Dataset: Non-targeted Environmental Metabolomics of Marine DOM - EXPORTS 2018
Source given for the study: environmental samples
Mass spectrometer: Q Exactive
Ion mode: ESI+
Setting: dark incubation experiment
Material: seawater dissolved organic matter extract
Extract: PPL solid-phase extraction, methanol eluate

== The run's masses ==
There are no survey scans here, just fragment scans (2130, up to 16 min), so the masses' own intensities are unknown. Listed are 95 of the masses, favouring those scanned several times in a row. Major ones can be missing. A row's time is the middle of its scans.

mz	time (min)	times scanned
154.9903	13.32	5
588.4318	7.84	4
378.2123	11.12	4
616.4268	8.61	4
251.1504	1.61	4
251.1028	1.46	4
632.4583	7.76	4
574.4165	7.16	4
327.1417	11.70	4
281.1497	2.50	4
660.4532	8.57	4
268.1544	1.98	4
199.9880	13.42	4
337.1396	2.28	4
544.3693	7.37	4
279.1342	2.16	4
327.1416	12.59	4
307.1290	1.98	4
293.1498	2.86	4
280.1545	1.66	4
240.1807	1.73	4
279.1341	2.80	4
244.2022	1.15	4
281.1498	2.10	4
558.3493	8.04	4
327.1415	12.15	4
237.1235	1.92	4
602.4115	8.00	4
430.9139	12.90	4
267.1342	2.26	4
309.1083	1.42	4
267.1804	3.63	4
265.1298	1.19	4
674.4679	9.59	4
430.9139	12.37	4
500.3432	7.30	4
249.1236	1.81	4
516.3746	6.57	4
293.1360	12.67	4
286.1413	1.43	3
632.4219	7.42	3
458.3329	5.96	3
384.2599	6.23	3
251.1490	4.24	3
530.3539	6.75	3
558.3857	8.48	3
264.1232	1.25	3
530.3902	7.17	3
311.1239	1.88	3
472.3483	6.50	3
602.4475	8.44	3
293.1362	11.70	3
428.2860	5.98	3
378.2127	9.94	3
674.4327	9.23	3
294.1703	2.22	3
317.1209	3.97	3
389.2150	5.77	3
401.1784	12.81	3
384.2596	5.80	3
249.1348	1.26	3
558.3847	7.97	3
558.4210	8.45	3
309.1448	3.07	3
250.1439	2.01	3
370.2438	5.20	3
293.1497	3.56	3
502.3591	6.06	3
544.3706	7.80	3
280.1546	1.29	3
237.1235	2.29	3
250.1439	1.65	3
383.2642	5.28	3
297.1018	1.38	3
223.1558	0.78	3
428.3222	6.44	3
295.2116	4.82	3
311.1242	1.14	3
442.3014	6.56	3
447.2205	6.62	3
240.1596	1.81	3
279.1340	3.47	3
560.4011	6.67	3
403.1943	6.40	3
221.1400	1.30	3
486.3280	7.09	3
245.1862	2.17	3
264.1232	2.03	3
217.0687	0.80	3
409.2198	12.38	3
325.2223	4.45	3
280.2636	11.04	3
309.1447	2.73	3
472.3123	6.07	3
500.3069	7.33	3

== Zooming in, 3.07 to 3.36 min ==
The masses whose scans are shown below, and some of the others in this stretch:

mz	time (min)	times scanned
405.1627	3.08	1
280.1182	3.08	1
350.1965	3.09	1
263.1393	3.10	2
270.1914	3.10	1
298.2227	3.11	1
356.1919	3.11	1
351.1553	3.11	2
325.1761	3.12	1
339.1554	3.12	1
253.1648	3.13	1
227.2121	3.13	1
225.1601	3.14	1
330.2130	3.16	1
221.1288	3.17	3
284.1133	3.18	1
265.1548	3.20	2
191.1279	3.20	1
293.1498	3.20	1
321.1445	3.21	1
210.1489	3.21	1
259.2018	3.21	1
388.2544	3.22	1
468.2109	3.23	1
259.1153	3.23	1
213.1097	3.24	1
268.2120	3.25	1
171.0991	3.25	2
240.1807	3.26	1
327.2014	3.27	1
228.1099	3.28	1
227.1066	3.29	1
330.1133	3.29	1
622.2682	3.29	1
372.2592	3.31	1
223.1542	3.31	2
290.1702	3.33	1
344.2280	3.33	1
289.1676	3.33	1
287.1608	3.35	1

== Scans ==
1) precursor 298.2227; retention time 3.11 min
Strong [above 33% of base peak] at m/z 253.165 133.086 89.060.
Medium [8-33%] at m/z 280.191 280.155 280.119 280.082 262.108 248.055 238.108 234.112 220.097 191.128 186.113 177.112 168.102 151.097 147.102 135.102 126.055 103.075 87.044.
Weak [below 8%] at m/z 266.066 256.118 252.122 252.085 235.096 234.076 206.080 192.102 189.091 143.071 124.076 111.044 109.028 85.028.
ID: C13H32NO6+; most likely C13H28O6 as [M+NH4]+. No structure assigned. Class: Organooxygen compounds.
Annotated peaks:
  253.165: C11H25O6+ (C2H7N lost)
  151.097: C6H15O4+
  147.102: C7H15O3+
  143.071: C7H11O3+
  135.102: C6H15O3+
  133.086: C6H13O3+
  111.044: C6H7O2+
  109.028: C6H5O2+
  103.075: C5H11O2+
  89.060: C4H9O2+
  87.044: C4H7O2+
  85.028: C4H5O2+

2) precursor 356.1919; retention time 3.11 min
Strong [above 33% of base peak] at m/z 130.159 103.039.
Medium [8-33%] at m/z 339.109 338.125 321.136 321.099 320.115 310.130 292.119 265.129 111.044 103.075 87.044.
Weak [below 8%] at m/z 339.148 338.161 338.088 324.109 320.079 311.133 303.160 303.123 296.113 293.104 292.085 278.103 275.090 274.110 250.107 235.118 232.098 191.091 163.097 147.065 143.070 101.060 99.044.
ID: Ion formula probably C14H30NO9+.
Annotated peaks:
  311.133: C12H23O9+ (C2H7N lost)
  265.129: C11H21O7+ (C3H9NO2 lost)
  235.118: C10H19O6+
  191.091: C8H15O5+
  163.097: C7H15O4+
  147.065: C6H11O4+
  143.070: C7H11O3+
  111.044: C6H7O2+
  103.075: C5H11O2+
  103.039: C4H7O3+
  101.060: C5H9O2+
  99.044: C5H7O2+
  87.044: C4H7O2+

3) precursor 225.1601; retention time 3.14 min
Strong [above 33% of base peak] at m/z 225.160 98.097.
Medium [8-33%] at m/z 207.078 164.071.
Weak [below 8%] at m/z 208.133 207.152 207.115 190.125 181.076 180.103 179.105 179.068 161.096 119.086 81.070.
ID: Ion formula C12H21N2O2+; adduct and structure open. This scan alone may not settle the call.
Annotated peaks:
  225.160: C12H21N2O2+ precursor
  98.097: C6H12N+

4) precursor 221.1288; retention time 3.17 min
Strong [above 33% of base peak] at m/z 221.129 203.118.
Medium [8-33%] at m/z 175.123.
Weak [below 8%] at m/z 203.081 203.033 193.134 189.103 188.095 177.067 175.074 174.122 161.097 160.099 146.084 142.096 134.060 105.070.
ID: C12H17N2O2+; most likely C12H16N2O2 as [M+H]+. No structure assigned.
Annotated peaks:
  221.129: C12H17N2O2+ precursor
  203.118: C12H15N2O+ (H2O lost)
  193.134: C11H17N2O+ (CO lost)
  189.103: C11H13N2O+ (CH4O lost)
  175.123: C11H15N2+ (CH2O2 lost)

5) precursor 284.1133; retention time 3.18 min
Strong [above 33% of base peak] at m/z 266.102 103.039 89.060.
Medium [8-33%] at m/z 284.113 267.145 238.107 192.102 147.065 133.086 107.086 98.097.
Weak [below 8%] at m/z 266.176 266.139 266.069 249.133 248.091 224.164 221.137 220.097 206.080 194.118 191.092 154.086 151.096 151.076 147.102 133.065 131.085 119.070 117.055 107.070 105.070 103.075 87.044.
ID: C13H18NO6+; most likely C13H17NO6 as [M+H]+. No structure assigned.
Annotated peaks:
  284.113: C13H18NO6+ precursor
  266.102: C13H16NO5+ (H2O lost)
  238.107: C12H16NO4+ (CH2O2 lost)
  220.097: C12H14NO3+ (CH2O2 + H2O lost)
  192.102: C11H14NO2+ (C2H4O4 lost)
  151.076: C9H11O2+
  147.102: C7H15O3+
  147.065: C6H11O4+
  133.086: C6H13O3+
  117.055: C5H9O3+
  107.086: C8H11+
  107.070: C4H11O3+
  103.075: C5H11O2+
  103.039: C4H7O3+
  98.097: C6H12N+
  89.060: C4H9O2+
  87.044: C4H7O2+

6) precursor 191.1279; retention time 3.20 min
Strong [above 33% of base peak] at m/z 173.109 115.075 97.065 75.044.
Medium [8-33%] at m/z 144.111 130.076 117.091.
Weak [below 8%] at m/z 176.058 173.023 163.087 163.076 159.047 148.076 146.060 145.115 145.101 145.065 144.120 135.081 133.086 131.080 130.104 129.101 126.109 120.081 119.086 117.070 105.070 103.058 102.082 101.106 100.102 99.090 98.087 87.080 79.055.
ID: Ion formula probably C9H19O4+. This scan alone may not settle the call.
Annotated peaks:
  133.086: C6H13O3+ (C3H6O lost)
  117.091: C6H13O2+ (C3H6O2 lost)
  115.075: C6H11O2+ (C3H8O2 lost)
  97.065: C6H9O+
  87.080: C5H11O+
  75.044: C3H7O2+

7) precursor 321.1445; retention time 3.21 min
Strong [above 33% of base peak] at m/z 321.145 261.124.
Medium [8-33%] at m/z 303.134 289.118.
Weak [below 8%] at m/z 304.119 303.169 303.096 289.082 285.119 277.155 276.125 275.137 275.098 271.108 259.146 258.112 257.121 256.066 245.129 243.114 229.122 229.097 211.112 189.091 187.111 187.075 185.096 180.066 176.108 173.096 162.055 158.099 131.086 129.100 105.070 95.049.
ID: Ion formula C16H21N2O5+; adduct and structure open.
Annotated peaks:
  321.145: C16H21N2O5+ precursor
  304.119: C16H18NO5+ (NH3 lost)
  303.134: C16H19N2O4+ (H2O lost)
  289.118: C15H17N2O4+ (CH4O lost)
  277.155: C15H21N2O3+ (CO2 lost)
  271.108: C15H15N2O3+
  261.124: C14H17N2O3+ (C2H4O2 lost)
  258.112: C15H16NO3+ (CH5NO2 lost)
  245.129: C14H17N2O2+ (C2H4O3 lost)
  229.122: C15H17O2+ (CH4N2O3 lost)
  229.097: C13H13N2O2+ (C3H8O3 lost)
  211.112: C15H15O+
  189.091: C12H13O2+
  187.111: C13H15O+
  187.075: C12H11O2+
  185.096: C13H13O+
  180.066: C9H10NO3+
  176.108: C11H14NO+
  173.096: C12H13O+
  162.055: C9H8NO2+
  131.086: C10H11+
  105.070: C8H9+
  95.049: C6H7O+

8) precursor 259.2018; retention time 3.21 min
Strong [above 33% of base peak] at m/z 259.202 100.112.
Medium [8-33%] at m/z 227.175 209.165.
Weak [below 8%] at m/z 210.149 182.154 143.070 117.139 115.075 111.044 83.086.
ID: C13H27N2O3+; most likely C13H26N2O3 as [M+H]+. No structure assigned.
Candidates for C13H26N2O3 [M+H]+, with the chance of each:
  methyl 6-(6-aminohexylamino)-6-oxohexanoate, COC(=O)CCCCC(=O)NCCCCCCN: 0.45
  7-(6-aminohexylamino)-7-oxoheptanoic acid, NCCCCCCNC(=O)CCCCCC(=O)O: 0.18
  not listed: 0.37
Annotated peaks:
  259.202: C13H27N2O3+ precursor
  227.175: C12H23N2O2+ (CH4O lost)
  210.149: C12H20NO2+
  209.165: C12H21N2O+
  117.139: C6H17N2+
  111.044: C6H7O2+
  100.112: C6H14N+
  83.086: C6H11+

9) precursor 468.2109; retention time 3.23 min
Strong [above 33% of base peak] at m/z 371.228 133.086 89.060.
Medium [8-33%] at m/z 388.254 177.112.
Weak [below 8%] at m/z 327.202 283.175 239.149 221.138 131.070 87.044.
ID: Tentatively O=S(=O)(O)OCCOCCOCCOCCOCCOCCOCCOCCO (C16H34O12S, [M+NH4]+).
Candidates for C16H34O12S [M+NH4]+, with the chance of each:
  O=S(=O)(O)OCCOCCOCCOCCOCCOCCOCCOCCO: 0.66
  not listed: 0.34
Annotated peaks:
  371.228: C16H35O9+ (H3NO3S lost)
  283.175: C12H27O7+
  177.112: C8H17O4+
  133.086: C6H13O3+
  89.060: C4H9O2+

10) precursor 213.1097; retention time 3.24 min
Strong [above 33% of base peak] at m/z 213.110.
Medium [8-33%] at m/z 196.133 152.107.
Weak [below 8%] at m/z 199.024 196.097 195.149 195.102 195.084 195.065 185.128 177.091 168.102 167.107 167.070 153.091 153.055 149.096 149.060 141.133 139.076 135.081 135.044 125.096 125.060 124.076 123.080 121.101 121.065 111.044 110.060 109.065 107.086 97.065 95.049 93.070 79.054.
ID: Ion formula probably C9H18NaO4+.

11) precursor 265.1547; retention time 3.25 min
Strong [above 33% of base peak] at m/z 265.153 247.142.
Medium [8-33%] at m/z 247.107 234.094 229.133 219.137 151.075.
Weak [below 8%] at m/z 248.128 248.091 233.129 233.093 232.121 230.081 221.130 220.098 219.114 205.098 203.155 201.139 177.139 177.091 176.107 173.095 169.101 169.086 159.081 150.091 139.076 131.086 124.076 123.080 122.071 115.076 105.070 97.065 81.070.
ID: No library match. No confident formula. Mass differences fit 2 H2O to 229.133. Small ions: 169.086 C9H13O3+, 151.075 C9H11O2+, 139.076 C8H11O2+, 124.076 C7H10NO+.

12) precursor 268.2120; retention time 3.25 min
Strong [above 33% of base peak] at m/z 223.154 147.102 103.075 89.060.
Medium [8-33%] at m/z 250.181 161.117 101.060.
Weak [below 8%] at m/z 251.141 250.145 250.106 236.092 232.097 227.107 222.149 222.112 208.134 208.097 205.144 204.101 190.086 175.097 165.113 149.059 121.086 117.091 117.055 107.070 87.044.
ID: C12H30NO5+; most likely C12H26O5 as [M+NH4]+. No structure assigned.
Annotated peaks:
  223.154: C10H23O5+ (C2H7N lost)
  205.144: C10H21O4+
  165.113: C7H17O4+
  147.102: C7H15O3+
  121.086: C5H13O3+
  103.075: C5H11O2+
  101.060: C5H9O2+
  89.060: C4H9O2+

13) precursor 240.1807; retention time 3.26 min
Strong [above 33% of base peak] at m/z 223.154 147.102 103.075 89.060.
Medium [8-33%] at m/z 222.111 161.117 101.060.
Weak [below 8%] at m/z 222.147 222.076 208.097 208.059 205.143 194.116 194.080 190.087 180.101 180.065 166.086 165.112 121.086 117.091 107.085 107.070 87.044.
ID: Tentatively Tetraglyme, COCCOCCOCCOCCOC (C10H22O5, [M+NH4]+). Class: Organooxygen compounds.
Candidates for C10H22O5 [M+NH4]+, with the chance of each:
  Tetraglyme, COCCOCCOCCOCCOC: 0.64
  2-[2-[2-(3-methoxypropoxy)ethoxy]ethoxy]ethanol, COCCCOCCOCCOCCO: 0.05
  OCCCOCCCOCCOCCO (in silico): 0.03
  not listed: 0.28
Annotated peaks:
  223.154: C10H23O5+ (NH3 lost)
  205.143: C10H21O4+ (H2O + NH3 lost)
  165.112: C7H17O4+ (C3H9NO lost)
  161.117: C8H17O3+
  147.102: C7H15O3+
  121.086: C5H13O3+
  117.091: C6H13O2+
  107.070: C4H11O3+
  103.075: C5H11O2+
  101.060: C5H9O2+
  89.060: C4H9O2+

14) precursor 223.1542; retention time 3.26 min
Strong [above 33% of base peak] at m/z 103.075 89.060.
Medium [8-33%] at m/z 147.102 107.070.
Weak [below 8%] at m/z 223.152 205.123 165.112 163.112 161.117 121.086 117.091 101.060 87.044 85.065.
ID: Comes out with scan 13, and the two masses fit one molecule, C10H22O5, as [M+NH4]+ there and [M+H]+ here. That would make the ion C10H23O5+.
Annotated peaks:
  223.152: C10H23O5+ precursor
  147.102: C7H15O3+ (C3H8O2 lost)
  117.091: C6H13O2+
  107.070: C4H11O3+
  103.075: C5H11O2+
  101.060: C5H9O2+
  89.060: C4H9O2+
  87.044: C4H7O2+

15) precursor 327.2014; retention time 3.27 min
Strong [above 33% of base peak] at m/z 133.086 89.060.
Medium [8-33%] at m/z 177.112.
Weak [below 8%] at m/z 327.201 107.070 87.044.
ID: Ion formula C14H31O8+; adduct and structure open.
Annotated peaks:
  327.201: C14H31O8+ precursor
  177.112: C8H17O4+
  133.086: C6H13O3+
  89.060: C4H9O2+

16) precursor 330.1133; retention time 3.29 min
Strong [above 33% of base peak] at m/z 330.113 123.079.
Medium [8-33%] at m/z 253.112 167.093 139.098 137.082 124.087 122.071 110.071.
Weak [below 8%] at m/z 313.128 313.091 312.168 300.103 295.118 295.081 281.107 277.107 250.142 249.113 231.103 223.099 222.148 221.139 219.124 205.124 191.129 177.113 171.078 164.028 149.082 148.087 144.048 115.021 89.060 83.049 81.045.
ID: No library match. No confident formula. Small ions: 148.087 C8H10N3+, 139.098 C6H11N4+, 137.082 C6H9N4+, 124.087 C6H10N3+, 122.071 C6H8N3+, 110.071 C5H8N3+, 83.049 C5H7O+, 81.045 C4H5N2+. Possible markers: 110.071 (histidine immonium).

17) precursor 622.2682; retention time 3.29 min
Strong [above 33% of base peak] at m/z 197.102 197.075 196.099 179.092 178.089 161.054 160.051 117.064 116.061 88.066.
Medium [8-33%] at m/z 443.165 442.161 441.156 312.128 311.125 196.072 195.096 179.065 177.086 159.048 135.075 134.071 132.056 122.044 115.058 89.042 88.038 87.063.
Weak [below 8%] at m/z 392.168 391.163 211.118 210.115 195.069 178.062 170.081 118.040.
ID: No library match. No confident formula. Small ions: 170.081 C8H12NO3+, 134.071 C7H8N3+, 132.056 C7H6N3+, 118.040 C6H4N3+.

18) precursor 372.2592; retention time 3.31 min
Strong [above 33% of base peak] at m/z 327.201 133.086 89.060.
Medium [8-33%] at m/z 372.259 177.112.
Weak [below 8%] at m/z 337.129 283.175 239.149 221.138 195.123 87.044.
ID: C16H38NO8+; most likely C16H34O8 as [M+NH4]+. No structure assigned. Class: Organooxygen compounds.
Candidates for C16H34O8 [M+NH4]+, with the chance of each:
  CCOCCOCCOCCOCCOCCOCCOCCO: 0.20
  not listed: 0.80
Annotated peaks:
  372.259: C16H38NO8+ precursor
  327.201: C14H31O8+ (C2H7N lost)
  283.175: C12H27O7+ (C4H11NO lost)
  239.149: C10H23O6+
  177.112: C8H17O4+
  133.086: C6H13O3+
  89.060: C4H9O2+

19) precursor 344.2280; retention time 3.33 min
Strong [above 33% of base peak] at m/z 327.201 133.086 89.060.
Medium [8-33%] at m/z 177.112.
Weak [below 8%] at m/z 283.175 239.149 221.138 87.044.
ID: [M+NH4]+ of C14H30O8: heptaethylene glycol, OCCOCCOCCOCCOCCOCCOCCO.
Candidates for C14H30O8 [M+NH4]+, with the chance of each:
  heptaethylene glycol, OCCOCCOCCOCCOCCOCCOCCO: 0.96
  not listed: 0.04
Annotated peaks:
  327.201: C14H31O8+ (NH3 lost)
  177.112: C8H17O4+ (*CCOCCOCCOCCO)
  133.086: C6H13O3+ (*CCOCCOCCO)
  89.060: C4H9O2+ (*CCOCCO)

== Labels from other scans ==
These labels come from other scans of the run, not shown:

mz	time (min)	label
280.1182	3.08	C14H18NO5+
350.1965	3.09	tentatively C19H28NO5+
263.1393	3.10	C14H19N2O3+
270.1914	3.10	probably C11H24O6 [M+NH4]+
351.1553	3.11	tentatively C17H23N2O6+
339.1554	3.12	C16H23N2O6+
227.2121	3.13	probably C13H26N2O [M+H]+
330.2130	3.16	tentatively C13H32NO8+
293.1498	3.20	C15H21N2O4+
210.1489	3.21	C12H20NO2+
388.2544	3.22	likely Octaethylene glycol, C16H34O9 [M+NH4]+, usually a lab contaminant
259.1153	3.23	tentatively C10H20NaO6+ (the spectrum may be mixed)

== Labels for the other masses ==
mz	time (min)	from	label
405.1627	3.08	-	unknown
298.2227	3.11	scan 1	probably C13H28O6 [M+NH4]+
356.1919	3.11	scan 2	tentatively C14H30NO9+
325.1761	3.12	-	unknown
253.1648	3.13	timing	probably [M+H]+ of the molecule that gives 270.1914 (C11H24O6)
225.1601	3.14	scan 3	probably C12H21N2O2+
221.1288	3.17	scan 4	probably C12H16N2O2 [M+H]+
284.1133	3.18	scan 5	probably C13H17NO6 [M+H]+
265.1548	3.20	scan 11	unknown
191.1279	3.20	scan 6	tentatively C9H19O4+
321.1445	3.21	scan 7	C16H21N2O5+
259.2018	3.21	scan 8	probably C13H26N2O3 [M+H]+
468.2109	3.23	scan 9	tentatively O=S(=O)(O)OCCOCCOCCOCCOCCOCCOCCOCCO, C16H34O12S [M+NH4]+, usually a lab contaminant
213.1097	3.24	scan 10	tentatively C9H18NaO4+
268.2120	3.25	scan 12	probably C12H26O5 [M+NH4]+
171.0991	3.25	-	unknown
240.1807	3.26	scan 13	tentatively Tetraglyme, C10H22O5 [M+NH4]+, usually a lab contaminant
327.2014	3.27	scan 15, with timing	probably [M+H]+ of the molecule that gives 344.2280 (heptaethylene glycol), usually a lab contaminant
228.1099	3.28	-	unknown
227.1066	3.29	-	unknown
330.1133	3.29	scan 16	unknown
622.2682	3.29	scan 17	unknown
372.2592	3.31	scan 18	probably C16H34O8 [M+NH4]+, in a PEG-type series, so probably a contaminant
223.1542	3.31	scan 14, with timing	probably [M+H]+ of the molecule that gives 240.1807 (tentatively Tetraglyme), usually a lab contaminant
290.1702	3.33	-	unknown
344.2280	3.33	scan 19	heptaethylene glycol, C14H30O8 [M+NH4]+, usually a lab contaminant
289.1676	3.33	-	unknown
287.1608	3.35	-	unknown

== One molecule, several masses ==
- At 3.10 min, 2 masses probably come from one molecule, C11H24O6: 270.1914 [M+NH4]+ and 253.1648 [M+H]+.
- At 3.26 min, 2 masses probably come from one molecule, tentatively Tetraglyme (C10H22O5), usually a lab contaminant: 240.1807 [M+NH4]+ and 223.1542 [M+H]+.
- At 3.33 min, 2 masses probably come from one molecule, heptaethylene glycol (C14H30O8), usually a lab contaminant: 344.2280 [M+NH4]+ and 327.2014 [M+H]+.